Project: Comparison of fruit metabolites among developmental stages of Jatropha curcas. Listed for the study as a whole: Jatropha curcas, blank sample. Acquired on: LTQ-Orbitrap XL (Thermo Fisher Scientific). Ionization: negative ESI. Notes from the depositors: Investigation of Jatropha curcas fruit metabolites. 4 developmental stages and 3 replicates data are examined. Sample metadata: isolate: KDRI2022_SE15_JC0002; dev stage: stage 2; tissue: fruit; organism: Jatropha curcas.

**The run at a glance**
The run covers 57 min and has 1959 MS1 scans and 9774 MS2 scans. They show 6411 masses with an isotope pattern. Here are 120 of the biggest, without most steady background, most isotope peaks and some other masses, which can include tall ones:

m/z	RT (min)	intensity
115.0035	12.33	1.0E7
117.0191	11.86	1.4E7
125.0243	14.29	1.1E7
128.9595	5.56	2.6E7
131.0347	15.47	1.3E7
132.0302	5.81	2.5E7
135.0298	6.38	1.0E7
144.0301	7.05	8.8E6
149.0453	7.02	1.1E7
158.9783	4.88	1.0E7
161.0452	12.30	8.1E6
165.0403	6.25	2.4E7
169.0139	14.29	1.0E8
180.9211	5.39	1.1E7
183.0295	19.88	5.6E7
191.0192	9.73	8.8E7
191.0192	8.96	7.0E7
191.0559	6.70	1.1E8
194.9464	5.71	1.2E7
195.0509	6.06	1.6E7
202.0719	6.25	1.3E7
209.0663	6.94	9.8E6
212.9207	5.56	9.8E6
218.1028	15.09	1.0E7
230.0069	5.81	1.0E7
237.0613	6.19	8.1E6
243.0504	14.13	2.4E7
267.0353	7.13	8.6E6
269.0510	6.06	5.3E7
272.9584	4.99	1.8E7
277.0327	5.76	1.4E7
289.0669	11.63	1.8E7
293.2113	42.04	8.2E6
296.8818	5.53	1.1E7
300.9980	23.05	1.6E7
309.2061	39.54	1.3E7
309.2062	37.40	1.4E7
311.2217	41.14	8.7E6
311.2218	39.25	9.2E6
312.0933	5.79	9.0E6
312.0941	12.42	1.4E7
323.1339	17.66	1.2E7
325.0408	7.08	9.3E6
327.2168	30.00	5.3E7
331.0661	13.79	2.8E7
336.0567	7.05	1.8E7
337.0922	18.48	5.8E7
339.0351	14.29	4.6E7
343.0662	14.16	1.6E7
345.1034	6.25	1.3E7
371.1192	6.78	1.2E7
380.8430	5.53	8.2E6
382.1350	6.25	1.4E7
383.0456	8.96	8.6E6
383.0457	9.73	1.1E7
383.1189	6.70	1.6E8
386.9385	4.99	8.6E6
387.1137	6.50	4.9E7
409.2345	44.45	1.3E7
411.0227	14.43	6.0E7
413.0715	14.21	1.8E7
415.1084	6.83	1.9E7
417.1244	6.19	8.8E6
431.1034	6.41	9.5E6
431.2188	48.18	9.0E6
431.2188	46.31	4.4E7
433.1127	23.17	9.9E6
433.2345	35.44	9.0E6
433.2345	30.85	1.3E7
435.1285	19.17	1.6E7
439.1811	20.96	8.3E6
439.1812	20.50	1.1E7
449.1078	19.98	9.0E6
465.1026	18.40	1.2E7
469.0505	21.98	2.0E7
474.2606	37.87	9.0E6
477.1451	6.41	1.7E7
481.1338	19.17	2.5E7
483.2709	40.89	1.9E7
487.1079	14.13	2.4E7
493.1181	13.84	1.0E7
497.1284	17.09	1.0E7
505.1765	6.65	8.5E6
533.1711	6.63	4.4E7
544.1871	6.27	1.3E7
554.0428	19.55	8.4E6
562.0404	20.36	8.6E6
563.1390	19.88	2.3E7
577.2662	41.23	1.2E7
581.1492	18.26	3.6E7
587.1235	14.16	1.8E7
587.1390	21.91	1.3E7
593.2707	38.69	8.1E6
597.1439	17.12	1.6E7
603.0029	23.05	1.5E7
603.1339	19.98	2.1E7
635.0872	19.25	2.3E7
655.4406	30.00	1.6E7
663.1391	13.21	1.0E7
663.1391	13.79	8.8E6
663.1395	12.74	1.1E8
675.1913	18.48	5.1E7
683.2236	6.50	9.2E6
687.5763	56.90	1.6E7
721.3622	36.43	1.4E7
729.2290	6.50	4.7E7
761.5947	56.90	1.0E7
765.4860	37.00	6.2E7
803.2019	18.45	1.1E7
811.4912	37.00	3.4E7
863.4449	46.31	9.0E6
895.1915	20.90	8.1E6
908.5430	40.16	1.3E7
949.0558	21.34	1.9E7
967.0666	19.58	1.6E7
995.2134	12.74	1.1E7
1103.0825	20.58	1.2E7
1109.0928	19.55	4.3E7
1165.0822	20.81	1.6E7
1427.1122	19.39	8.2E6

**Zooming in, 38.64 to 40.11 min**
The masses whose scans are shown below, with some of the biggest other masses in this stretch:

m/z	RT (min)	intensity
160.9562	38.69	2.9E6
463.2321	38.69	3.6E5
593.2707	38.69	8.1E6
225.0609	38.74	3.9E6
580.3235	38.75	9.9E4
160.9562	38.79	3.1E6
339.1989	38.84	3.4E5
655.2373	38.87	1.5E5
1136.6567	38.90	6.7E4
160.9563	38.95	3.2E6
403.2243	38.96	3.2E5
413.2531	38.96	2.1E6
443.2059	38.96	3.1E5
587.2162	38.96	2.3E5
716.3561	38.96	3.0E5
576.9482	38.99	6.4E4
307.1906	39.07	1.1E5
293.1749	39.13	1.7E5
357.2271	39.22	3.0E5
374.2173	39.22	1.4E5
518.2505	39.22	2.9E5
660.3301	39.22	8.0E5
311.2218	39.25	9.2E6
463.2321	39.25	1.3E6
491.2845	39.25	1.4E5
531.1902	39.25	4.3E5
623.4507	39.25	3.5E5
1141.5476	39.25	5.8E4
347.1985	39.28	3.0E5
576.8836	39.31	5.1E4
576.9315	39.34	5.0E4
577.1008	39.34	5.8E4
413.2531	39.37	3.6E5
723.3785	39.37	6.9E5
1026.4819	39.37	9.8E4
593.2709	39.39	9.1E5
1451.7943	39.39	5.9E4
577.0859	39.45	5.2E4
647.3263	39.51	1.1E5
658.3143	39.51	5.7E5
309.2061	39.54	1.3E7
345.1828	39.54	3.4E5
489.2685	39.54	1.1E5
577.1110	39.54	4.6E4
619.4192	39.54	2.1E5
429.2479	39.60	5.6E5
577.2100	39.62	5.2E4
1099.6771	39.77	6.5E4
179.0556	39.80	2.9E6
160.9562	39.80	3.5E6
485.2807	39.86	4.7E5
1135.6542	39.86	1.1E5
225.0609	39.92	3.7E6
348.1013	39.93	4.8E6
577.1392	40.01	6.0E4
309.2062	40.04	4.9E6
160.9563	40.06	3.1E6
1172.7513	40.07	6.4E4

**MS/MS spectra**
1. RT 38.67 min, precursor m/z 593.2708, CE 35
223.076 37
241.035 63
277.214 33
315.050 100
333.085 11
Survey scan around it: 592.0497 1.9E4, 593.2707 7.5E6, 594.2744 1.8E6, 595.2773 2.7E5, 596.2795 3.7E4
Best ion formula, uncertain: C27H46O12P-. (p = 0.55).
Peak formulas, by exact mass:
241.035 C10H9O7-

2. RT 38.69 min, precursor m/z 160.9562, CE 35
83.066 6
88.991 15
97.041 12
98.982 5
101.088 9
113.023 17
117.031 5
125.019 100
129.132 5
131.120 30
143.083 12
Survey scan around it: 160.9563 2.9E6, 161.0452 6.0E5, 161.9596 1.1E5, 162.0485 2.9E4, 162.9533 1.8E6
Best ion formula, uncertain: C6H3Cl2O-. A better scan would help confirm this. Much of the strong signal is not assigned to this ion.

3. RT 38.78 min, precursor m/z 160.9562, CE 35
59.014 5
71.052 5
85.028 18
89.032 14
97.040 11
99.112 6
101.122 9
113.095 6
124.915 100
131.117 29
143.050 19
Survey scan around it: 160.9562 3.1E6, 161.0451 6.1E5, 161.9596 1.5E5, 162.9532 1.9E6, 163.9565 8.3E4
Best ion formula, uncertain: C6H3Cl2O-. A better scan would help confirm this. Much of the strong signal is not assigned to this ion.

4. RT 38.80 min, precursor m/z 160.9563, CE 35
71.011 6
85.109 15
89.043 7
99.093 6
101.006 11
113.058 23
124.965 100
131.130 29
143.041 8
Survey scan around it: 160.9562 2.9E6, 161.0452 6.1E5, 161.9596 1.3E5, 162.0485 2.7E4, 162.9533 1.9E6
Best ion formula, uncertain: C6H3Cl2O-. A better scan would help confirm this. Much of the strong signal is not assigned to this ion.

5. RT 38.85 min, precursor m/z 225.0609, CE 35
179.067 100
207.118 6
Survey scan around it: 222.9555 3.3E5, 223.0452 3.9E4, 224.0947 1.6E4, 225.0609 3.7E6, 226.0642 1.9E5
Best ion formula, uncertain: C7H13O8-. Much of the strong signal is not assigned to this ion.

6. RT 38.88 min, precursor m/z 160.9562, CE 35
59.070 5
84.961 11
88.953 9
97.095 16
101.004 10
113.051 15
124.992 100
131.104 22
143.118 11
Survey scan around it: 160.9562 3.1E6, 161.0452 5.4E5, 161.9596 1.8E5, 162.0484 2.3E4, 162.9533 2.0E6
Best ion formula, uncertain: C6H3Cl2O-. A better scan would help confirm this. Much of the strong signal is not assigned to this ion.

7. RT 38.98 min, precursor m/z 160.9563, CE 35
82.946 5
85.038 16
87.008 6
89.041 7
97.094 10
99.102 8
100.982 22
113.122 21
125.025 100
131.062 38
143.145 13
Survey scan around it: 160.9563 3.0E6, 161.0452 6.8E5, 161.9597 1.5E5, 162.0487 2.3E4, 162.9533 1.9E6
Best ion formula, uncertain: C6H3Cl2O-. May be an in-source fragment. Much of the strong signal is not assigned to this ion.

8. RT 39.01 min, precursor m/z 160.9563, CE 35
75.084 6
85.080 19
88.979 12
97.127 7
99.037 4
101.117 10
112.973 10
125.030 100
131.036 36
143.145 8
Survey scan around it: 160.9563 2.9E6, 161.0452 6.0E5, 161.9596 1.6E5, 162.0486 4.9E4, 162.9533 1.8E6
Best ion formula, uncertain: C6H3Cl2O-. May be an in-source fragment. Much of the strong signal is not assigned to this ion.

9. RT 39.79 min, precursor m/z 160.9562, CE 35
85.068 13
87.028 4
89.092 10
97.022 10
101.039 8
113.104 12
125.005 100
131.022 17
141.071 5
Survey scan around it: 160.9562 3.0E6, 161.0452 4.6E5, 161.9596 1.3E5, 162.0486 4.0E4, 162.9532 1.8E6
Best ion formula, uncertain: C6H3Cl2O-. A better scan would help confirm this. Much of the strong signal is not assigned to this ion.

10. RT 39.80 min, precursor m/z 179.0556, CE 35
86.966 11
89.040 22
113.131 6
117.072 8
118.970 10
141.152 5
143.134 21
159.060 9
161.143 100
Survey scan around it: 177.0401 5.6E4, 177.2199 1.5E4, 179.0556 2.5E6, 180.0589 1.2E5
Best ion formula, uncertain: C6H11O6-. A better scan would help confirm this. Much of the strong signal is not assigned to this ion.

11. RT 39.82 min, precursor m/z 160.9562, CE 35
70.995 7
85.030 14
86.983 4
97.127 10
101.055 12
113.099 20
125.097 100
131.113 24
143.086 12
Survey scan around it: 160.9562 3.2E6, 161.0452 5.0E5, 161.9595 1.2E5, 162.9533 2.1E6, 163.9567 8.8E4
Best ion formula, uncertain: C6H3Cl2O-. A better scan would help confirm this. Much of the strong signal is not assigned to this ion.

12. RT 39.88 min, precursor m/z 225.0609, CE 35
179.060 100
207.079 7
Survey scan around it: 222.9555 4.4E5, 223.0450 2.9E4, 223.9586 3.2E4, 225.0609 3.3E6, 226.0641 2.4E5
Best ion formula, uncertain: C7H13O8-. This ion alone may not settle the call. Much of the strong signal is not assigned to this ion.

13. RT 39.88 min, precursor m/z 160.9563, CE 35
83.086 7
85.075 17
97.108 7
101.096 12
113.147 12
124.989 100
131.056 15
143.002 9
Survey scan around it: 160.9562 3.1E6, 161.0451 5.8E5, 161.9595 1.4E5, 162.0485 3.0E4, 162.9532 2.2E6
Best ion formula, uncertain: C6H3Cl2O-. A better scan would help confirm this. Much of the strong signal is not assigned to this ion.

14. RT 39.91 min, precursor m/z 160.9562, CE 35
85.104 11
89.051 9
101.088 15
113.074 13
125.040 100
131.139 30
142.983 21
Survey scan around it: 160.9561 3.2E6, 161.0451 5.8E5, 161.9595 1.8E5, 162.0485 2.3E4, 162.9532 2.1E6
Best ion formula, uncertain: C6H3Cl2O-. A better scan would help confirm this. Much of the strong signal is not assigned to this ion.

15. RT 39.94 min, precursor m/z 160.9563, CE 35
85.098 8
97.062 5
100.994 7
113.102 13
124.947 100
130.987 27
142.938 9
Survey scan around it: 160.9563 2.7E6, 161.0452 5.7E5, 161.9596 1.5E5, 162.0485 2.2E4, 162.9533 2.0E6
Best ion formula, uncertain: C6H3Cl2O-. A better scan would help confirm this. Much of the strong signal is not assigned to this ion.

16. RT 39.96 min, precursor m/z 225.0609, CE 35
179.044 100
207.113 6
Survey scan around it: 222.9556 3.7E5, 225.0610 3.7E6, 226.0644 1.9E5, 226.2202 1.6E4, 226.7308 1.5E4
Best ion formula, uncertain: C7H13O8-. This ion alone may not settle the call. Much of the strong signal is not assigned to this ion.

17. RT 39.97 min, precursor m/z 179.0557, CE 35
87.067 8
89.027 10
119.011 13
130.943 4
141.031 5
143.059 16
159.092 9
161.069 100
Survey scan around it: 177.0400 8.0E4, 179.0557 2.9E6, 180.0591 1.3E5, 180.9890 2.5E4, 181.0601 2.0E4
Best ion formula, uncertain: C6H11O6-. A better scan would help confirm this. Much of the strong signal is not assigned to this ion.

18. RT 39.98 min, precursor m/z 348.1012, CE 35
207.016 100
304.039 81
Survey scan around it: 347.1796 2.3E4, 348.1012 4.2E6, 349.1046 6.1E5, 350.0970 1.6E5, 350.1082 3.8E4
[M-H]- of C16H19N3O4S; a weak lead is Ampicillin, CC1(C)SC2C(NC(=O)C(N)c3ccccc3)C(=O)N2C1C(=O)O or something close to it. A better scan would help confirm this. (p = 0.56).
Peak formulas, by exact mass:
304.039 C13H10N3O4S- (loss of C3H8)

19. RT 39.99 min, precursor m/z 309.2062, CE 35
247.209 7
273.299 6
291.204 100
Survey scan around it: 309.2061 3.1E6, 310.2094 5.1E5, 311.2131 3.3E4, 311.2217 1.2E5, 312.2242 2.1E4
Best ion formula, uncertain: C18H29O4-. A better scan would help confirm this. Much of the strong signal is not assigned to this ion.

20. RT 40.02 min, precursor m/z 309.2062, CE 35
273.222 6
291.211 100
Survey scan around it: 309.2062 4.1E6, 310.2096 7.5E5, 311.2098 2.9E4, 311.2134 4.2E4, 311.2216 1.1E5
Best ion formula, uncertain: C18H29O4-. A better scan would help confirm this. Much of the strong signal is not assigned to this ion.

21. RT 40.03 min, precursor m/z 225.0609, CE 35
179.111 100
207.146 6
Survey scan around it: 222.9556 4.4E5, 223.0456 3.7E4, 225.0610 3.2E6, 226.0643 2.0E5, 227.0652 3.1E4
Best ion formula, uncertain: C7H13O8-. This ion alone may not settle the call. Much of the strong signal is not assigned to this ion.

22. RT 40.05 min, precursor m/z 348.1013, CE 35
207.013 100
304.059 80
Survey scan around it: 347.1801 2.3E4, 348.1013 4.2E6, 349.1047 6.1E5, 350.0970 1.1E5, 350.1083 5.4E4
[M-H]- of C16H19N3O4S; a weak lead is Ampicillin, CC1(C)SC2C(NC(=O)C(N)c3ccccc3)C(=O)N2C1C(=O)O or something close to it. A better scan would help confirm this. (p = 0.56).
Peak formulas, by exact mass:
207.013 C10H7O3S- (loss of C6H11N3O)

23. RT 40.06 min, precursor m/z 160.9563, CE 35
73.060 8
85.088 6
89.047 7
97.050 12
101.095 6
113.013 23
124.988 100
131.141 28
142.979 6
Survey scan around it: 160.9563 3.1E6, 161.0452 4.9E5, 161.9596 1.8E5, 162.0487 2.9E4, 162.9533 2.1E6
Best ion formula, uncertain: C6H3Cl2O-. A better scan would help confirm this. Much of the strong signal is not assigned to this ion.

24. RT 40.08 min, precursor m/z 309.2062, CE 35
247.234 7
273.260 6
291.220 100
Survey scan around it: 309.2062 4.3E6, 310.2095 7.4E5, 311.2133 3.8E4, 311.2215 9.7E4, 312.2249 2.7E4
Best ion formula, uncertain: C18H29O4-. A better scan would help confirm this. Much of the strong signal is not assigned to this ion.

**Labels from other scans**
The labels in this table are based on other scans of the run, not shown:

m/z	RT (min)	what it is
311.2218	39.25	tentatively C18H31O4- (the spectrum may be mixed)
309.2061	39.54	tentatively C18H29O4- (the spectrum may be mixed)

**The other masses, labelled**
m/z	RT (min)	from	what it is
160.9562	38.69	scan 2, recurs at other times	tentatively C6H3Cl2O- (the spectrum may be mixed) (perhaps background, or a peak's tail)
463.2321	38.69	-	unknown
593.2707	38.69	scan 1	tentatively C27H46O12P-
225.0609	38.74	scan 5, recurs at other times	tentatively C7H13O8- (the spectrum may be mixed) (perhaps background, or a peak's tail)
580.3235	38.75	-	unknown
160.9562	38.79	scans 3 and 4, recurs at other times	tentatively C6H3Cl2O- (the spectrum may be mixed) (perhaps background, or a peak's tail)
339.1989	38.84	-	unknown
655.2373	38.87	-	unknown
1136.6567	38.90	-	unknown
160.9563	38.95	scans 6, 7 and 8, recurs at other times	tentatively C6H3Cl2O- (the spectrum may be mixed) (perhaps background, or a peak's tail)
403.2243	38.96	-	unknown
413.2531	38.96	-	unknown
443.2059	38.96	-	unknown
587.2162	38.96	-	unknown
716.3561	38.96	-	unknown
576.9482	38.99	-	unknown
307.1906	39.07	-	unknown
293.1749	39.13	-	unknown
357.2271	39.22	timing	probably [M+HCOO]- of the molecule that gives 311.2218 (tentatively C18H32O4)
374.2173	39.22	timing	probably [M+NO3]- of the molecule that gives 311.2218 (tentatively C18H32O4)
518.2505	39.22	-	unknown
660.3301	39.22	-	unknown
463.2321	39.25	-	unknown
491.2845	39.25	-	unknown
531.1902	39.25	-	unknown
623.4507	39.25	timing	probably [2M-H]- of the molecule that gives 311.2218 (tentatively C18H32O4)
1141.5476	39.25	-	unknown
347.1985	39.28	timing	probably [M+Cl]- of the molecule that gives 311.2218 (tentatively C18H32O4)
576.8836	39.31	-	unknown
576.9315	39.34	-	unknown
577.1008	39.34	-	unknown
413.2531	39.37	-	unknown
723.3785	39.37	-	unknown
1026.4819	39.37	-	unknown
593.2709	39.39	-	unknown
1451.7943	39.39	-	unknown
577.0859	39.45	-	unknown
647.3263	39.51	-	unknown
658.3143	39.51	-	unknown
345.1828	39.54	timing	probably [M+Cl]- of the molecule that gives 309.2061 (tentatively C18H30O4)
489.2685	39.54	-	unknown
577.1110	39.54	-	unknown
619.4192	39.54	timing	probably [2M-H]- of the molecule that gives 309.2061 (tentatively C18H30O4)
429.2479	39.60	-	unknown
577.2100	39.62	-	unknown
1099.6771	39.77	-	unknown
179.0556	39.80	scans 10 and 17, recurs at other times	tentatively C6H11O6- (the spectrum may be mixed) (perhaps background, or a peak's tail)
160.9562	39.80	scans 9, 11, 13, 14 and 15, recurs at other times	tentatively C6H3Cl2O- (the spectrum may be mixed) (perhaps background, or a peak's tail)
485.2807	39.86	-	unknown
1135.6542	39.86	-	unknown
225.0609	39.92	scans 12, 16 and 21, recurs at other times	tentatively C7H13O8- (the spectrum may be mixed) (perhaps background, or a peak's tail)
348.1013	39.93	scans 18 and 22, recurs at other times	tentatively Ampicillin or an isomer, C16H19N3O4S [M-H]- (perhaps background, or a peak's tail)
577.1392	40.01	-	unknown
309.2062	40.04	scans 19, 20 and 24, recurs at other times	tentatively C18H29O4- (the spectrum may be mixed) (perhaps background, or a peak's tail)
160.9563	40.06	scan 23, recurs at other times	tentatively C6H3Cl2O- (the spectrum may be mixed) (perhaps background, or a peak's tail)
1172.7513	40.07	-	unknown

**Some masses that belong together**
- At 39.25 min, 5 masses probably come from one molecule, C18H32O4: 311.2218 [M-H]-, 357.2271 [M+HCOO]-, 347.1985 [M+Cl]-, 374.2173 [M+NO3]- and 623.4507 [2M-H]-.
- At 39.54 min, 3 masses probably come from one molecule, C18H30O4: 309.2061 [M-H]-, 345.1828 [M+Cl]- and 619.4192 [2M-H]-.